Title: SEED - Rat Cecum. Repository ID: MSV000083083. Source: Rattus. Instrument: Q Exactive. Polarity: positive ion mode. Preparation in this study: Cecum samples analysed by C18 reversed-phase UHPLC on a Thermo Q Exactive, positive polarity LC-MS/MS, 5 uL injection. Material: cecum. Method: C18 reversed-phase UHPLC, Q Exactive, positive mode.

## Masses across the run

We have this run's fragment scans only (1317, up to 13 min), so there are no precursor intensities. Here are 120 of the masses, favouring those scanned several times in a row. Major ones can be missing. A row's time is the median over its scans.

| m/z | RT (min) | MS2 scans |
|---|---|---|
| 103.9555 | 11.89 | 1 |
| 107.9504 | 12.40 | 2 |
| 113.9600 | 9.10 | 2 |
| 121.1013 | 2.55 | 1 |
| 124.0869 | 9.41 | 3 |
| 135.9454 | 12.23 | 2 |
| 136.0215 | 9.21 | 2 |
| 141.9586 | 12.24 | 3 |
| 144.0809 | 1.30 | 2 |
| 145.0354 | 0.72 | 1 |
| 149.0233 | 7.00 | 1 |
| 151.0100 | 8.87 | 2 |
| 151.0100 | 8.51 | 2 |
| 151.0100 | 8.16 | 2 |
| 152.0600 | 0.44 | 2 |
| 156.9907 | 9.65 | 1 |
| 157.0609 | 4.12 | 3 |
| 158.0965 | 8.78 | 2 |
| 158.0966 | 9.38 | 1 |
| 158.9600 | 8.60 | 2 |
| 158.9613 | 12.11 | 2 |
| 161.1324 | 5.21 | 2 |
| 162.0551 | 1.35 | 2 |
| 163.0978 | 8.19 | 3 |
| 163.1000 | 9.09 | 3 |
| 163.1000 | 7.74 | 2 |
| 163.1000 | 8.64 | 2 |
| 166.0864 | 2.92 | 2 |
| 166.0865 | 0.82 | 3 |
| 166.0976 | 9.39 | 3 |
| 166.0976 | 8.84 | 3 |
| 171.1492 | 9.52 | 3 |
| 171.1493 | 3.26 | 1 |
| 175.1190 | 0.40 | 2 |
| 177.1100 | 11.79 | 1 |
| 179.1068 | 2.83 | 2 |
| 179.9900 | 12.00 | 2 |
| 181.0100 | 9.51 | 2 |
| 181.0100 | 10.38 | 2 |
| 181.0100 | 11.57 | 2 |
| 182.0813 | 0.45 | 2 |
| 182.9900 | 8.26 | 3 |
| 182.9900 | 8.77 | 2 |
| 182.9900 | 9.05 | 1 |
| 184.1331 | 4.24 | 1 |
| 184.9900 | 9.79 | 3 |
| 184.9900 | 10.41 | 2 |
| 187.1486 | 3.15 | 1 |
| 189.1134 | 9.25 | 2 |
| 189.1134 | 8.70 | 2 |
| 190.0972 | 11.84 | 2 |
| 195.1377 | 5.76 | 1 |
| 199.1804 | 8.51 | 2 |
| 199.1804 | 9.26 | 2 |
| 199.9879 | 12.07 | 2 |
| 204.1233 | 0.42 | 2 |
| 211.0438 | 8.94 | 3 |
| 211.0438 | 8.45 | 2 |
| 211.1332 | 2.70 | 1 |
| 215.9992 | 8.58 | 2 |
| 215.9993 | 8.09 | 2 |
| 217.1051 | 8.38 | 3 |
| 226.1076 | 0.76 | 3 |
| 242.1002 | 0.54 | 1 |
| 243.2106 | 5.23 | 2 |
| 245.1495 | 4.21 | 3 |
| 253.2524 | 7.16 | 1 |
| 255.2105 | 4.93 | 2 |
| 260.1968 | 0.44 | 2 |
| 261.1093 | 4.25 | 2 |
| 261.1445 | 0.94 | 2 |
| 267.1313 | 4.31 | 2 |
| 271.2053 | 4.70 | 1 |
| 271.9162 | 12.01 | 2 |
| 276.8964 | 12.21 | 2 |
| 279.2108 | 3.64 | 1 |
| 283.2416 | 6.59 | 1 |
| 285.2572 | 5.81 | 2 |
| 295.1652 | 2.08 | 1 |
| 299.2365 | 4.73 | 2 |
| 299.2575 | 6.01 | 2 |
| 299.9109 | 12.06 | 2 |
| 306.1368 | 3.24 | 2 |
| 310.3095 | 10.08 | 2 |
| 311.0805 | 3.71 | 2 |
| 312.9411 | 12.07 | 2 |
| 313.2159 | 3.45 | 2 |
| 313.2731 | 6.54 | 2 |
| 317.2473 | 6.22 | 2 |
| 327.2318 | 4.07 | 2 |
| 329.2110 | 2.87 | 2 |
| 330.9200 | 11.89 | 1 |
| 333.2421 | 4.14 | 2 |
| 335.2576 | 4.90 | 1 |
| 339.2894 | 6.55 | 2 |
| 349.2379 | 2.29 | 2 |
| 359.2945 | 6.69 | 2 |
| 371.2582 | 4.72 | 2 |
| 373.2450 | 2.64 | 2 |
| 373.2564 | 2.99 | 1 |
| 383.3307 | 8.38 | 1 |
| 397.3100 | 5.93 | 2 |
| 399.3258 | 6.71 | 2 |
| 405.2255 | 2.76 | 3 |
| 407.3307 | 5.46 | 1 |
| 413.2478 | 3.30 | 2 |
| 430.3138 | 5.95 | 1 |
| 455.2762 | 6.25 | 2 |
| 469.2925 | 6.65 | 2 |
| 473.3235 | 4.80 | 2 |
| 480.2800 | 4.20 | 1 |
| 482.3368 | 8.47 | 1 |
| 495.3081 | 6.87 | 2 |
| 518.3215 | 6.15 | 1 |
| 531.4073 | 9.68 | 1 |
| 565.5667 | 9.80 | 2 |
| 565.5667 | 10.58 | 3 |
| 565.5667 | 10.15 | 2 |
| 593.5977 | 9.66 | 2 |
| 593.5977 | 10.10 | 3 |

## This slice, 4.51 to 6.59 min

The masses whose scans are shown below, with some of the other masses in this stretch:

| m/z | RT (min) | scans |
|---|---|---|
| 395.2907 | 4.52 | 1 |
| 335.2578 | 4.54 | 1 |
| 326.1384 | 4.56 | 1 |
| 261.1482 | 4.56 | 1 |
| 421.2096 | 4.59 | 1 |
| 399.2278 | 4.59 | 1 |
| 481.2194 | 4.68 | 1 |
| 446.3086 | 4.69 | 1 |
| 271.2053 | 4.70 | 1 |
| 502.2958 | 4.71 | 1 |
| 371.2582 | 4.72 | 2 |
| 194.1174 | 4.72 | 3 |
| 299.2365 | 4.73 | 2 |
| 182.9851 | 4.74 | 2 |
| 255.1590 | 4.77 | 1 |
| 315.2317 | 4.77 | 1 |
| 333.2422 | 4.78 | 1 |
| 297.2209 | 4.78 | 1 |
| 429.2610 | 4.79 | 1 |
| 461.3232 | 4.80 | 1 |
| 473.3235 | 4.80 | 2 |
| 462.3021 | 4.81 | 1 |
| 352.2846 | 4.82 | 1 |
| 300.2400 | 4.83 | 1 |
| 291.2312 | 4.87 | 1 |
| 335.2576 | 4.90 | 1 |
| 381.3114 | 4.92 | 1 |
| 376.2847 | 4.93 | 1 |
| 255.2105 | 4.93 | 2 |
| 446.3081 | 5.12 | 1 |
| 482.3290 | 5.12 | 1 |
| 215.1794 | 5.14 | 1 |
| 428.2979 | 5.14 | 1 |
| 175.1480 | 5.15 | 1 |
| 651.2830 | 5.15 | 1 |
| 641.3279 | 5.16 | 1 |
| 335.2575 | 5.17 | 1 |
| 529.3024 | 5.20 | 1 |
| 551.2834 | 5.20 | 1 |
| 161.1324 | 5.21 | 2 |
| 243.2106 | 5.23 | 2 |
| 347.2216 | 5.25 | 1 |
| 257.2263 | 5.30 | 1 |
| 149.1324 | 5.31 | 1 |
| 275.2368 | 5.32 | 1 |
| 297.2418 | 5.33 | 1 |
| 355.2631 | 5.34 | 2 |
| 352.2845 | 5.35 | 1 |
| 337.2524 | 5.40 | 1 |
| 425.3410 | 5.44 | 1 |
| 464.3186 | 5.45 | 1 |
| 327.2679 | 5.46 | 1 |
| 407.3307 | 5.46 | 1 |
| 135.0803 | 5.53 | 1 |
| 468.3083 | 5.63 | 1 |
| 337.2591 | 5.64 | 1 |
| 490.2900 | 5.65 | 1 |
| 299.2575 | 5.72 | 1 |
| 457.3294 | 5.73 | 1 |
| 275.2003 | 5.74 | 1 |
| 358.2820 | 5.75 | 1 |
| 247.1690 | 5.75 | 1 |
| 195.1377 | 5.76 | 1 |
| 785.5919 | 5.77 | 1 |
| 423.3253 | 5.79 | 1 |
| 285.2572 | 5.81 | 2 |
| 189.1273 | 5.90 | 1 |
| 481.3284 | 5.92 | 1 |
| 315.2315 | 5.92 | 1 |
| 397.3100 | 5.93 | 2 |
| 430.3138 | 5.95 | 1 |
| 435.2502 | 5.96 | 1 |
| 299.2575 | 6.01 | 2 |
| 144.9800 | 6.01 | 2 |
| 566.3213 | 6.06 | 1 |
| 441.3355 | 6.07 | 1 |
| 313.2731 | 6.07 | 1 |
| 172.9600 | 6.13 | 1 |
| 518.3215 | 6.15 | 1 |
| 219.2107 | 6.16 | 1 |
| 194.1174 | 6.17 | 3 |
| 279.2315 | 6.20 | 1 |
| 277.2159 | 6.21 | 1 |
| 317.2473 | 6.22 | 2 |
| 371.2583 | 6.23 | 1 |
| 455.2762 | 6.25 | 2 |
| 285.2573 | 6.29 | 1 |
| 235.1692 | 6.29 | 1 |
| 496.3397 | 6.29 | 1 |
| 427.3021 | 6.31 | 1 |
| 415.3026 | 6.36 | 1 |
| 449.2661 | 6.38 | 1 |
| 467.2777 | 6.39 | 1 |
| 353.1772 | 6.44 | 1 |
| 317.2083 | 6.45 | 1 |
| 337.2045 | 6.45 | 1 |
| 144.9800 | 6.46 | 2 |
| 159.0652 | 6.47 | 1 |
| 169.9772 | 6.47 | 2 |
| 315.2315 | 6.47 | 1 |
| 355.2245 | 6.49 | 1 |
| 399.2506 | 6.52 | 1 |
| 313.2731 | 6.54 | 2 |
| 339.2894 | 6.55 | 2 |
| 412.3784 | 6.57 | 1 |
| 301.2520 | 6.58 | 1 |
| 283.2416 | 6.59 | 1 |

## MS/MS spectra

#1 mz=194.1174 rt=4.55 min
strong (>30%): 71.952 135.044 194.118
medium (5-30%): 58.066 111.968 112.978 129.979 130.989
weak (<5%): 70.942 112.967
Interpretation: Precursor loses C3H9N to 135.044. Ion C11H16NO2+, likely [M]+ of C11H16NO2; structure open. Confidence 0.81.
Candidates for C11H16NO2 [M]+, with the chance of each: (4-carboxyphenyl)methyl-trimethylazanium, C[N+](C)(C)Cc1ccc(C(=O)O)cc1 (48%); (3-carboxyphenyl)methyl-trimethylazanium, C[N+](C)(C)Cc1cccc(C(=O)O)c1 (3%); not listed (49%)

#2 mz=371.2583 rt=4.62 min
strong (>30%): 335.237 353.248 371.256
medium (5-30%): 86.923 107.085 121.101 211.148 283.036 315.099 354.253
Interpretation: Composition C24H35O3+; not identified further. Confidence 0.99.

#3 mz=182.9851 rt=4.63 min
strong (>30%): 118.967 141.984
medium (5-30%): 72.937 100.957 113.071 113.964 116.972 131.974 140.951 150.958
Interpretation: Likely inorganic or metal-containing ion. Confidence 0.80.

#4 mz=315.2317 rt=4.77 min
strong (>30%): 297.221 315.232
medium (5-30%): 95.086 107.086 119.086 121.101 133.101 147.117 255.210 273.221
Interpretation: Composition C21H31O2+; not identified further. Confidence 1.00.

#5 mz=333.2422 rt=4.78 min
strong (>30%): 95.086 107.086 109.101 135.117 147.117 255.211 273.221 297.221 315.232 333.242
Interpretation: Ion C21H33O3+, likely [M+H]+ of C21H32O3; structure open. Confidence 0.87.
Candidates for C21H32O3 [M+H]+, with the chance of each: Alfaxalone, CC(=O)C1CCC2C3CCC4CC(O)CCC4(C)C3C(=O)CC12C (24%); CC(=O)C1CCC2C3CCC4CCC(O)CC4(C)C3C(=O)CC12C (6%); CC(=O)C1CCC2C3CCC4CCCC(O)C4(C)C3C(=O)CC12C (5%); CC(=O)C1CCC2C3CCC4CC(O)C(=O)CC4(C)C3CCC12C (5%); CC(=O)C1CCC2(C)C(CCC3C4CCC(=O)OC4(C)CCC32)C1 (in silico) (3%); not listed (57%)

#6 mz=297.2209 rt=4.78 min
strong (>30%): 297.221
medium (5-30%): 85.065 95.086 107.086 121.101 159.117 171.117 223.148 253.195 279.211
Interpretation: Comes out with scan 5, and the two masses fit one molecule, C21H32O3, as [M+H]+ there and [M+H-2H2O]+ here. That would make the ion C21H29O+.

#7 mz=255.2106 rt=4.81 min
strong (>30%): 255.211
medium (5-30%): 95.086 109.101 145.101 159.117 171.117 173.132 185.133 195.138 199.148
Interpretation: Composition C19H27+; not identified further. Confidence 1.00.

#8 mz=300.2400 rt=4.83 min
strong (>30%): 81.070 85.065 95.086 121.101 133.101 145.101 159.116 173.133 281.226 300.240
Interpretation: Tentatively 5beta-pregnan-3,20-dione, CC(=O)C1CCC2C3CCC4CC(=O)CCC4(C)C3CCC12C (C21H32O2, [M+H-H2O]+). The selected precursor is its M+1 isotope peak. Confidence 0.55.

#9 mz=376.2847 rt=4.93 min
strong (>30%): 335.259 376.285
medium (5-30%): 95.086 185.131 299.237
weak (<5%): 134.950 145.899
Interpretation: Composition C23H38NO3+; not identified further. Confidence 0.99. Class: Steroids and steroid derivatives.

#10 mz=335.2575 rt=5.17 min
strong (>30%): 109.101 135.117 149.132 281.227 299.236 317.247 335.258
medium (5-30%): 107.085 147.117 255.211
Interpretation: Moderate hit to 11-Keto-pregnanediol, CC(O)C1CCC2C3CCC4CC(O)CCC4(C)C3C(=O)CC12C; C21H34O3 as [M+H]+. The formula is firmer than the structure. Belongs to Lipids and lipid-like molecules > Steroids and steroid derivatives.

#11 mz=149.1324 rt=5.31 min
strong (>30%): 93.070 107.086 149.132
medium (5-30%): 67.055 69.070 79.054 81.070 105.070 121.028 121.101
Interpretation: Composition C11H17+; not identified further. Confidence 1.00.

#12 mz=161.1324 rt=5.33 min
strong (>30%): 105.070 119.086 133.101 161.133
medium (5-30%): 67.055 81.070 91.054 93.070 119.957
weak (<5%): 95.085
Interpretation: Composition C12H17+; not identified further. Confidence 1.00.

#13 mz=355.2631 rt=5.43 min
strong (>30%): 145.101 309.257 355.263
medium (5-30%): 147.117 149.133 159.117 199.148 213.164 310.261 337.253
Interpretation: Composition C24H35O2+; not identified further. Confidence 1.00. Class: Steroids and steroid derivatives.

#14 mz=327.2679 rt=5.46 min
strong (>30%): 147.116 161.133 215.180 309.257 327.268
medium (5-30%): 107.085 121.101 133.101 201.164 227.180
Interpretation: Composition C23H35O+; not identified further. Confidence 1.00. Class: Steroids and steroid derivatives.
Candidates for C23H34O [M+H]+, with the chance of each: C=C1C=CCC23CCC4C(CCC5CC(O)CCC54C)C2CCC13 (7%); C#CC(C)C1CCC2C3CC=C4CC(O)CCC4(C)C3CCC12C (6%); CC1CC(O)CC2CCC3=C4CCC5CCCCC5C4=CCC3C12 (3%); not listed (84%)

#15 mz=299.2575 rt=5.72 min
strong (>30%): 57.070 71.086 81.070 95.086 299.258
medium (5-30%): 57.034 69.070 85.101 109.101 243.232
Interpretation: Composition C18H35O3+; not identified further. Confidence 1.00. Class: Glycerolipids.

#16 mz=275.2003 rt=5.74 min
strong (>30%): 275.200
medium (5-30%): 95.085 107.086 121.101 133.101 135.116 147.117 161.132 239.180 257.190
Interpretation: Composition C18H27O2+; not identified further. Confidence 1.00. Class: Fatty Acyls.

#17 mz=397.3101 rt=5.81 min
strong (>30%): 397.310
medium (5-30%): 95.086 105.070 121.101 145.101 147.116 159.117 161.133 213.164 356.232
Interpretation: Composition C27H41O2+; not identified further. Confidence 0.94.
Candidates, with the chance of each: Calcitetrol, C=C1C(=CC=C2CCCC3(C)C2CCC3C(C)CCC(O)C(C)(C)O)CC(O)CC1O as [M+H-2H2O]+ (10%); CC(CCc1ccoc1)C1CCC2C3CC=C4CC(O)CCC4(C)C3CCC12C as [M+H]+ (5%); C=C(C)CCC1=C(C)C2C(CC3C4CC=C5CC(O)CCC5(C)C4CCC32C)O1 as [M+H]+ (4%); CC(=O)C12C3CCCCC3C1CC1C3CCC4CC(=O)CCC4(C)C3CCC12C as [M+H]+ (4%); C#CC(CCC1(O)CC1)C1CCC2C3CC=C4CC(O)CCC4(C)C3CCC12C as [M+H]+ (3%); not listed (74%)

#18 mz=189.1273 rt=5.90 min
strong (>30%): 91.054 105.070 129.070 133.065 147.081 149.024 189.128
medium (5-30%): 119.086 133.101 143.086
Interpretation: Composition C13H17O+; not identified further. Confidence 1.00.

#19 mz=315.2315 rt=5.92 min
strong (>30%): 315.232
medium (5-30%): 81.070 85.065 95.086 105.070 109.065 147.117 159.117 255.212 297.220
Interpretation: Composition C21H31O2+; not identified further. Confidence 1.00.
Candidates, with the chance of each: 5beta-pregn-11-ene-3,20-dione, CC(=O)C1CCC2C3CCC4CC(=O)CCC4(C)C3C=CC12C as [M+H]+ (37%); 5beta-dihydrodeoxycorticosterone, CC12CCC(=O)CC1CCC1C2CCC2(C)C(C(=O)CO)CCC12 as [M+H-H2O]+ (4%); not listed (59%)

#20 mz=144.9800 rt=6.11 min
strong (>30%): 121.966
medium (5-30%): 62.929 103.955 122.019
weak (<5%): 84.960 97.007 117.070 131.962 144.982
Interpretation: Likely inorganic or metal-containing ion. Confidence 0.80.

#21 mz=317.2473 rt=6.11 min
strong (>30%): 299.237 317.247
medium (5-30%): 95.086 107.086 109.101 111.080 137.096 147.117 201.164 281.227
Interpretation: Composition C21H33O2+; not identified further. Confidence 1.00. Class: Steroids and steroid derivatives.

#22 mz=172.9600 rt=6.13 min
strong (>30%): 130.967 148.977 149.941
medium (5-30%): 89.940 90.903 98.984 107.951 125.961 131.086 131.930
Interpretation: Likely inorganic or metal-containing ion. Confidence 0.80.

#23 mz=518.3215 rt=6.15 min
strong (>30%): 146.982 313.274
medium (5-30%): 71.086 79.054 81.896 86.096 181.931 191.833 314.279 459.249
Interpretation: Precursor loses C3H9N to 459.249. Tentatively the lipid LPC 16:0 (C24H50NO7P, [M+Na]+). Confidence 0.61.

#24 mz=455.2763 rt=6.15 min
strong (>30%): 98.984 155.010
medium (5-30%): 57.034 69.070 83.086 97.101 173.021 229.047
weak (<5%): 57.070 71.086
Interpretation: Tentatively the lipid LPG O-15:1 (C21H43O8P, [M+H]+). Confidence 0.51.

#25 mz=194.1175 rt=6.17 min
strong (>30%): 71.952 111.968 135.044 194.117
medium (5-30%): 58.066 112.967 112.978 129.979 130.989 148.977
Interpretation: Precursor loses C3H9N to 135.044. Ion C11H16NO2+, likely [M]+ of C11H16NO2; structure open.

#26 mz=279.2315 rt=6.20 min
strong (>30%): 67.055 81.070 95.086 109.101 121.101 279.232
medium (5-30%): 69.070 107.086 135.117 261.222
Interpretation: Composition C18H31O2+; not identified further. Confidence 1.00. Class: Fatty Acyls.

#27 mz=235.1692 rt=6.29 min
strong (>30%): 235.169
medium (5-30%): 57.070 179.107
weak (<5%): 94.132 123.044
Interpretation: Precursor loses C4H8 to 179.107. [M+H]+ of C15H22O2, probably 3,5-Ditert-butyl-4-hydroxybenzaldehyde, CC(C)(C)c1cc(C=O)cc(C(C)(C)C)c1O. Confidence 0.88.
Candidates for C15H22O2 [M+H]+, with the chance of each: 3,5-Ditert-butyl-4-hydroxybenzaldehyde, CC(C)(C)c1cc(C=O)cc(C(C)(C)C)c1O (88%); 3,5-Di-tert-butylsalicylaldehyde, CC(C)(C)c1cc(C=O)c(O)c(C(C)(C)C)c1 (6%); not listed (6%)

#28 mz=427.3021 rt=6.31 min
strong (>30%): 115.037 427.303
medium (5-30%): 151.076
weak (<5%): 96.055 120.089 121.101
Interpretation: Ion C22H44NaO6+, likely [M+Na]+ of C22H44O6; structure open. This scan alone may not settle the call. Confidence 0.89.

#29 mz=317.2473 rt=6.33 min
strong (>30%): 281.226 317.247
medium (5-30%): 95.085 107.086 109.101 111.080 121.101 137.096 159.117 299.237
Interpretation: Ion C21H33O2+, likely [M+H]+ of C21H32O2; structure open. Confidence 0.80. Class: Steroids and steroid derivatives.
Candidates for C21H32O2 [M+H]+, with the chance of each: 5beta-pregnan-3,20-dione, CC(=O)C1CCC2C3CCC4CC(=O)CCC4(C)C3CCC12C (35%); CC1=C2CC(O)CCC2(C)C2CCC3(C)C(=O)C(C)CC3C2C1 (11%); CC1=C2CCC3C(CCC4(C)C3CCC4(C)O)C2(C)CCC1=O (5%); Aglawone, CC=C1C(=O)CC2C3CCC4CC(O)CCC4(C)C3CCC12C (4%); CC(=O)C1(C)CCC2C3CCC4CC(O)CCC45C(CC21C)C35 (4%); not listed (41%)

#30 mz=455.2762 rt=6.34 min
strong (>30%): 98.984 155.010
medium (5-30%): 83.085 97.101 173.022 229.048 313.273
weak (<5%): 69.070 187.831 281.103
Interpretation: Ion C21H44O8P+, likely [M+H]+ of C21H43O8P; structure open. Confidence 0.96. Class: Glycerophospholipids.

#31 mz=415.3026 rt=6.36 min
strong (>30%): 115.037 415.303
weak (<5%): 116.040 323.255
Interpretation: Ion C21H44NaO6+, likely [M+Na]+ of C21H44O6; structure open. Confidence 0.94.

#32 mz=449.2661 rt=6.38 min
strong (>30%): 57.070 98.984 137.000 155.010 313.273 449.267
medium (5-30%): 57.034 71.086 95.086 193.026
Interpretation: Ion formula probably C22H42O7P+. Another ion of the same compound would help confirm this. Confidence 0.70.

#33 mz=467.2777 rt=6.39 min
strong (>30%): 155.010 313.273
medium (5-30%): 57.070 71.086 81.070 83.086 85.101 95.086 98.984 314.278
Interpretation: Ion formula probably C22H44O8P+. Confidence 0.68. Class: Glycerophospholipids.

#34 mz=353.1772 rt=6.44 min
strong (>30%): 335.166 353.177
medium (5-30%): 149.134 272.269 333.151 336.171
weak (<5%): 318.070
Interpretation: Precursor loses H2O to 335.166. Ion formula probably C20H22FN4O+. This scan alone may not settle the call. Confidence 0.88.

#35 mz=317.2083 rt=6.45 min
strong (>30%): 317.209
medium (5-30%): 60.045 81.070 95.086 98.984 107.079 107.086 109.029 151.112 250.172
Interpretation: Ion formula probably C18H30NaO3+. Confidence 0.62.

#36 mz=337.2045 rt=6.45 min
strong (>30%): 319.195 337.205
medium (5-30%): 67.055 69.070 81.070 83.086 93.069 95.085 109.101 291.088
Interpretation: Precursor loses H2O to 319.195. Fragments with one fitting formula: 109.101 C8H13+, 95.085 C7H11+, 81.070 C6H9+, 69.070 C5H9+, 67.055 C5H7+. Tentative formulas, best first: C19H30ClN2O+ 0.18. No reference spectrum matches.

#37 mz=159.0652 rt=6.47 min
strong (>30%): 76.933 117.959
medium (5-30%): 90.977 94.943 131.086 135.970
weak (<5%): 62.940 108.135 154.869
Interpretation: Likely inorganic or metal-containing ion. Confidence 0.80.

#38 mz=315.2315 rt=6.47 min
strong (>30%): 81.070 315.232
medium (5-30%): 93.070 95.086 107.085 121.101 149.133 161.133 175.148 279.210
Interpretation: Composition C21H31O2+; not identified further. Confidence 1.00. Class: Steroids and steroid derivatives.

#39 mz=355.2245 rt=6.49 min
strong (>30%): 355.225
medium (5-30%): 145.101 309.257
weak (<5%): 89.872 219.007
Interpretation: Composition C21H32NaO3+; not identified further. This scan alone may not settle the call.

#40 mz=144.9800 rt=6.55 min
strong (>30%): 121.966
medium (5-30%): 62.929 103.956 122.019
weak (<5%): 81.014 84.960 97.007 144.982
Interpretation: Likely inorganic or metal-containing ion. Confidence 0.80.

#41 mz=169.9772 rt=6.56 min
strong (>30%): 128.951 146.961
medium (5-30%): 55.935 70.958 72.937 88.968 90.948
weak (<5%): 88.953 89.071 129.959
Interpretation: Likely inorganic or metal-containing ion. Confidence 0.80.

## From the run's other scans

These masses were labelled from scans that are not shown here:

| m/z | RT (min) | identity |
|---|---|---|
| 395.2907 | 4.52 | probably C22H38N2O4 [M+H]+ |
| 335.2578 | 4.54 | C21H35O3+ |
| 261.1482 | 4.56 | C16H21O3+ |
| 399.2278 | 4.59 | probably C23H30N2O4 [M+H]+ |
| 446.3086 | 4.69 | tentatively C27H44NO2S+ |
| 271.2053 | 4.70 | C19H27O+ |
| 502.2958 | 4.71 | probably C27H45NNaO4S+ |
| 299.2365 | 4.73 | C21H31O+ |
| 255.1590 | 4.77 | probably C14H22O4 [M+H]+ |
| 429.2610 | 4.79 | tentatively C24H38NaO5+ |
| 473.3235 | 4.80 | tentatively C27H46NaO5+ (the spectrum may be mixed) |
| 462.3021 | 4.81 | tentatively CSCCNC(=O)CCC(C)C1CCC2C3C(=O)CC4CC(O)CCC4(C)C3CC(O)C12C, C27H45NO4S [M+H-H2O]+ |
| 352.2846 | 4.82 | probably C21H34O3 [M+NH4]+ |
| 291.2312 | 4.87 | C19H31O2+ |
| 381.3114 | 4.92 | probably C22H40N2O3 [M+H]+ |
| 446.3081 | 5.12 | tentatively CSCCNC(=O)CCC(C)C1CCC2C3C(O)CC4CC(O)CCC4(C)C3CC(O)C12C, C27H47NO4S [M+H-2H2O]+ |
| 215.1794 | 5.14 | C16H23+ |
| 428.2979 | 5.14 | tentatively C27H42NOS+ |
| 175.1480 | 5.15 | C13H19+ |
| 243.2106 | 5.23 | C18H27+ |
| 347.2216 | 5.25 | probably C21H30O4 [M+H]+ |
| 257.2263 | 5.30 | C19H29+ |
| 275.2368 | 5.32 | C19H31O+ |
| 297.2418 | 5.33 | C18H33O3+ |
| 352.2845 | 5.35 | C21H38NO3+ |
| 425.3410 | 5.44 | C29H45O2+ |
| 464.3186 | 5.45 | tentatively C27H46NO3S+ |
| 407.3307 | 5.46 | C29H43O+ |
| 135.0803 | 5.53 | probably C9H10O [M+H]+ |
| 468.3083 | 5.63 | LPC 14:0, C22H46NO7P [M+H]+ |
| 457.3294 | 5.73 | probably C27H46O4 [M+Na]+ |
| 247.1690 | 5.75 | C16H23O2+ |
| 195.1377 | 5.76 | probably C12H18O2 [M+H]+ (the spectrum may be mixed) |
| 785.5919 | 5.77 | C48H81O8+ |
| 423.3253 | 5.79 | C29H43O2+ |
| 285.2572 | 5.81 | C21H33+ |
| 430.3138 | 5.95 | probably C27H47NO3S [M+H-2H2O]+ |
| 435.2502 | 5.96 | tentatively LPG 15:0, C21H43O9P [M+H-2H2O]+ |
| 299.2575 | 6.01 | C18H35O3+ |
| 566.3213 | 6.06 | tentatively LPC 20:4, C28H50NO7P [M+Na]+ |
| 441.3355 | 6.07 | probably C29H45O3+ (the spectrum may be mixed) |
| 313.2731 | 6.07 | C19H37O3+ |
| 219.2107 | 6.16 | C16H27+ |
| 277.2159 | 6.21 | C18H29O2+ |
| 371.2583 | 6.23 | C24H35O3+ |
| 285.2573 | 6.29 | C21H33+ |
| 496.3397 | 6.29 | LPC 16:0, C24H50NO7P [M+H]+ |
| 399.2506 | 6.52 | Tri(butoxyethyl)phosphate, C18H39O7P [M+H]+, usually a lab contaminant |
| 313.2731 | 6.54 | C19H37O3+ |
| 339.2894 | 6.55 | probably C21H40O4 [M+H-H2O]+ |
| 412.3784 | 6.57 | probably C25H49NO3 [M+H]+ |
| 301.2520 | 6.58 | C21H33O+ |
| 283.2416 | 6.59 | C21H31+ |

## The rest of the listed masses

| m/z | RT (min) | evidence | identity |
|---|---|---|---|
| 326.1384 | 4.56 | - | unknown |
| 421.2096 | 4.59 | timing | probably [M+Na]+ of the molecule that gives 399.2278 (C23H30N2O4) |
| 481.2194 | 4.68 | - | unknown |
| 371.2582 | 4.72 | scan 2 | C24H35O3+ |
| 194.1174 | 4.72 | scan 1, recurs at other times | probably C11H16NO2 [M]+ (perhaps background, or a peak's tail) |
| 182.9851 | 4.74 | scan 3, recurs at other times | probably an inorganic or metal-containing ion (perhaps background, or a peak's tail) |
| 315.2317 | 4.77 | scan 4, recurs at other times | C21H31O2+ (perhaps background, or a peak's tail) |
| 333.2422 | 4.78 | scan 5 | probably C21H32O3 [M+H]+ |
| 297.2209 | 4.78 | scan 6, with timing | probably [M+H-2H2O]+ of the molecule that gives 333.2422 (C21H32O3) |
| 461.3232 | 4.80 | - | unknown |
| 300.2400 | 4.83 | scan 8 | perhaps an isotope peak of C21H31O+ |
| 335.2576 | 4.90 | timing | probably [M+H]+ of the molecule that gives 352.2846 (C21H34O3) |
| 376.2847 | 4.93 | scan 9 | C23H38NO3+ |
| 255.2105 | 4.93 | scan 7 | C19H27+ |
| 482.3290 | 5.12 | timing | probably [M+H]+ of the molecule that gives 446.3081 (C27H47NO4S) |
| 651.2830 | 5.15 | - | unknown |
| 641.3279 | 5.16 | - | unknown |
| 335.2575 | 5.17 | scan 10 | tentatively 11-Keto-pregnanediol or an isomer, C21H34O3 [M+H]+ |
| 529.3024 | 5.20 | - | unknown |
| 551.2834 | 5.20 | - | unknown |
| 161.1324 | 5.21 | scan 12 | C12H17+ |
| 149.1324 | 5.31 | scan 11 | C11H17+ |
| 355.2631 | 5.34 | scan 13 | C24H35O2+ |
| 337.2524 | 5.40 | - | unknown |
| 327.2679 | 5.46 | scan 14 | C23H35O+ |
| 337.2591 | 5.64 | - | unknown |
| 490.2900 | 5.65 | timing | probably [M+Na]+ of the molecule that gives 468.3083 (LPC 14:0) |
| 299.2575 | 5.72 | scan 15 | C18H35O3+ |
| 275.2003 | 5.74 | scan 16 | C18H27O2+ |
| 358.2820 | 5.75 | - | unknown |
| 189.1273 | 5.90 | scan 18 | C13H17O+ |
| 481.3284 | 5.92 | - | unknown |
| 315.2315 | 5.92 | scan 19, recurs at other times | C21H31O2+ (perhaps background, or a peak's tail) |
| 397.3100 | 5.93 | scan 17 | C27H41O2+ |
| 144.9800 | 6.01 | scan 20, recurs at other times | probably an inorganic or metal-containing ion (perhaps background, or a peak's tail) |
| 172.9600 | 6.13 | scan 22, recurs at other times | probably an inorganic or metal-containing ion (perhaps background, or a peak's tail) |
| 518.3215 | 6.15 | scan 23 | tentatively LPC 16:0, C24H50NO7P [M+Na]+ |
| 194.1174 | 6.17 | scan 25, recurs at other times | probably C11H16NO2 [M]+ (perhaps background, or a peak's tail) |
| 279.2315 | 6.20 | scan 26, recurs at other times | C18H31O2+ (perhaps background, or a peak's tail) |
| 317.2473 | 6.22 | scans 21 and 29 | probably C21H32O2 [M+H]+ |
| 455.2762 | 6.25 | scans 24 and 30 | tentatively LPG O-15:1, C21H43O8P [M+H]+ |
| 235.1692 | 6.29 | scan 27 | likely 3,5-Ditert-butyl-4-hydroxybenzaldehyde, C15H22O2 [M+H]+, usually a lab contaminant |
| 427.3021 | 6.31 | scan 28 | probably C22H44O6 [M+Na]+ |
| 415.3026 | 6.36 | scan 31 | probably C21H44O6 [M+Na]+ |
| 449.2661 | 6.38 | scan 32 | tentatively C22H42O7P+ |
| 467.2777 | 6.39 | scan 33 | tentatively C22H44O8P+ |
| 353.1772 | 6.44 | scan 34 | tentatively C20H22FN4O+ |
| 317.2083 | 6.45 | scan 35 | tentatively C18H30NaO3+ |
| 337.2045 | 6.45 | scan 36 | unknown |
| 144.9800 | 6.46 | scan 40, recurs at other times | probably an inorganic or metal-containing ion (perhaps background, or a peak's tail) |
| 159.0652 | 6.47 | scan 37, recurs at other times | probably an inorganic or metal-containing ion (perhaps background, or a peak's tail) |
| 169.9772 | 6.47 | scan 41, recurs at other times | probably an inorganic or metal-containing ion (perhaps background, or a peak's tail) |
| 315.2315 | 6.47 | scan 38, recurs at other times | C21H31O2+ (perhaps background, or a peak's tail) |
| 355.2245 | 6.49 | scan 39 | probably C21H32NaO3+ |

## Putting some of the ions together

- At 4.59 min, 2 masses probably come from one molecule, C23H30N2O4: 399.2278 [M+H]+ and 421.2096 [M+Na]+.
- At 4.78 min, 2 masses probably come from one molecule, C21H32O3: 333.2422 [M+H]+ and 297.2209 [M+H-2H2O]+.
- At 4.82 min, 2 masses probably come from one molecule, C21H34O3: 352.2846 [M+NH4]+ and 335.2576 [M+H]+.
- At 5.12 min, 2 masses probably come from one molecule, tentatively CSCCNC(=O)CCC(C)C1CCC2C3C(O)CC4CC(O)CCC4(C)C3CC(O)C12C (C27H47NO4S): 446.3081 [M+H-2H2O]+ and 482.3290 [M+H]+.
- At 5.63 min, 2 masses probably come from one molecule, LPC 14:0 (C22H46NO7P): 468.3083 [M+H]+ and 490.2900 [M+Na]+.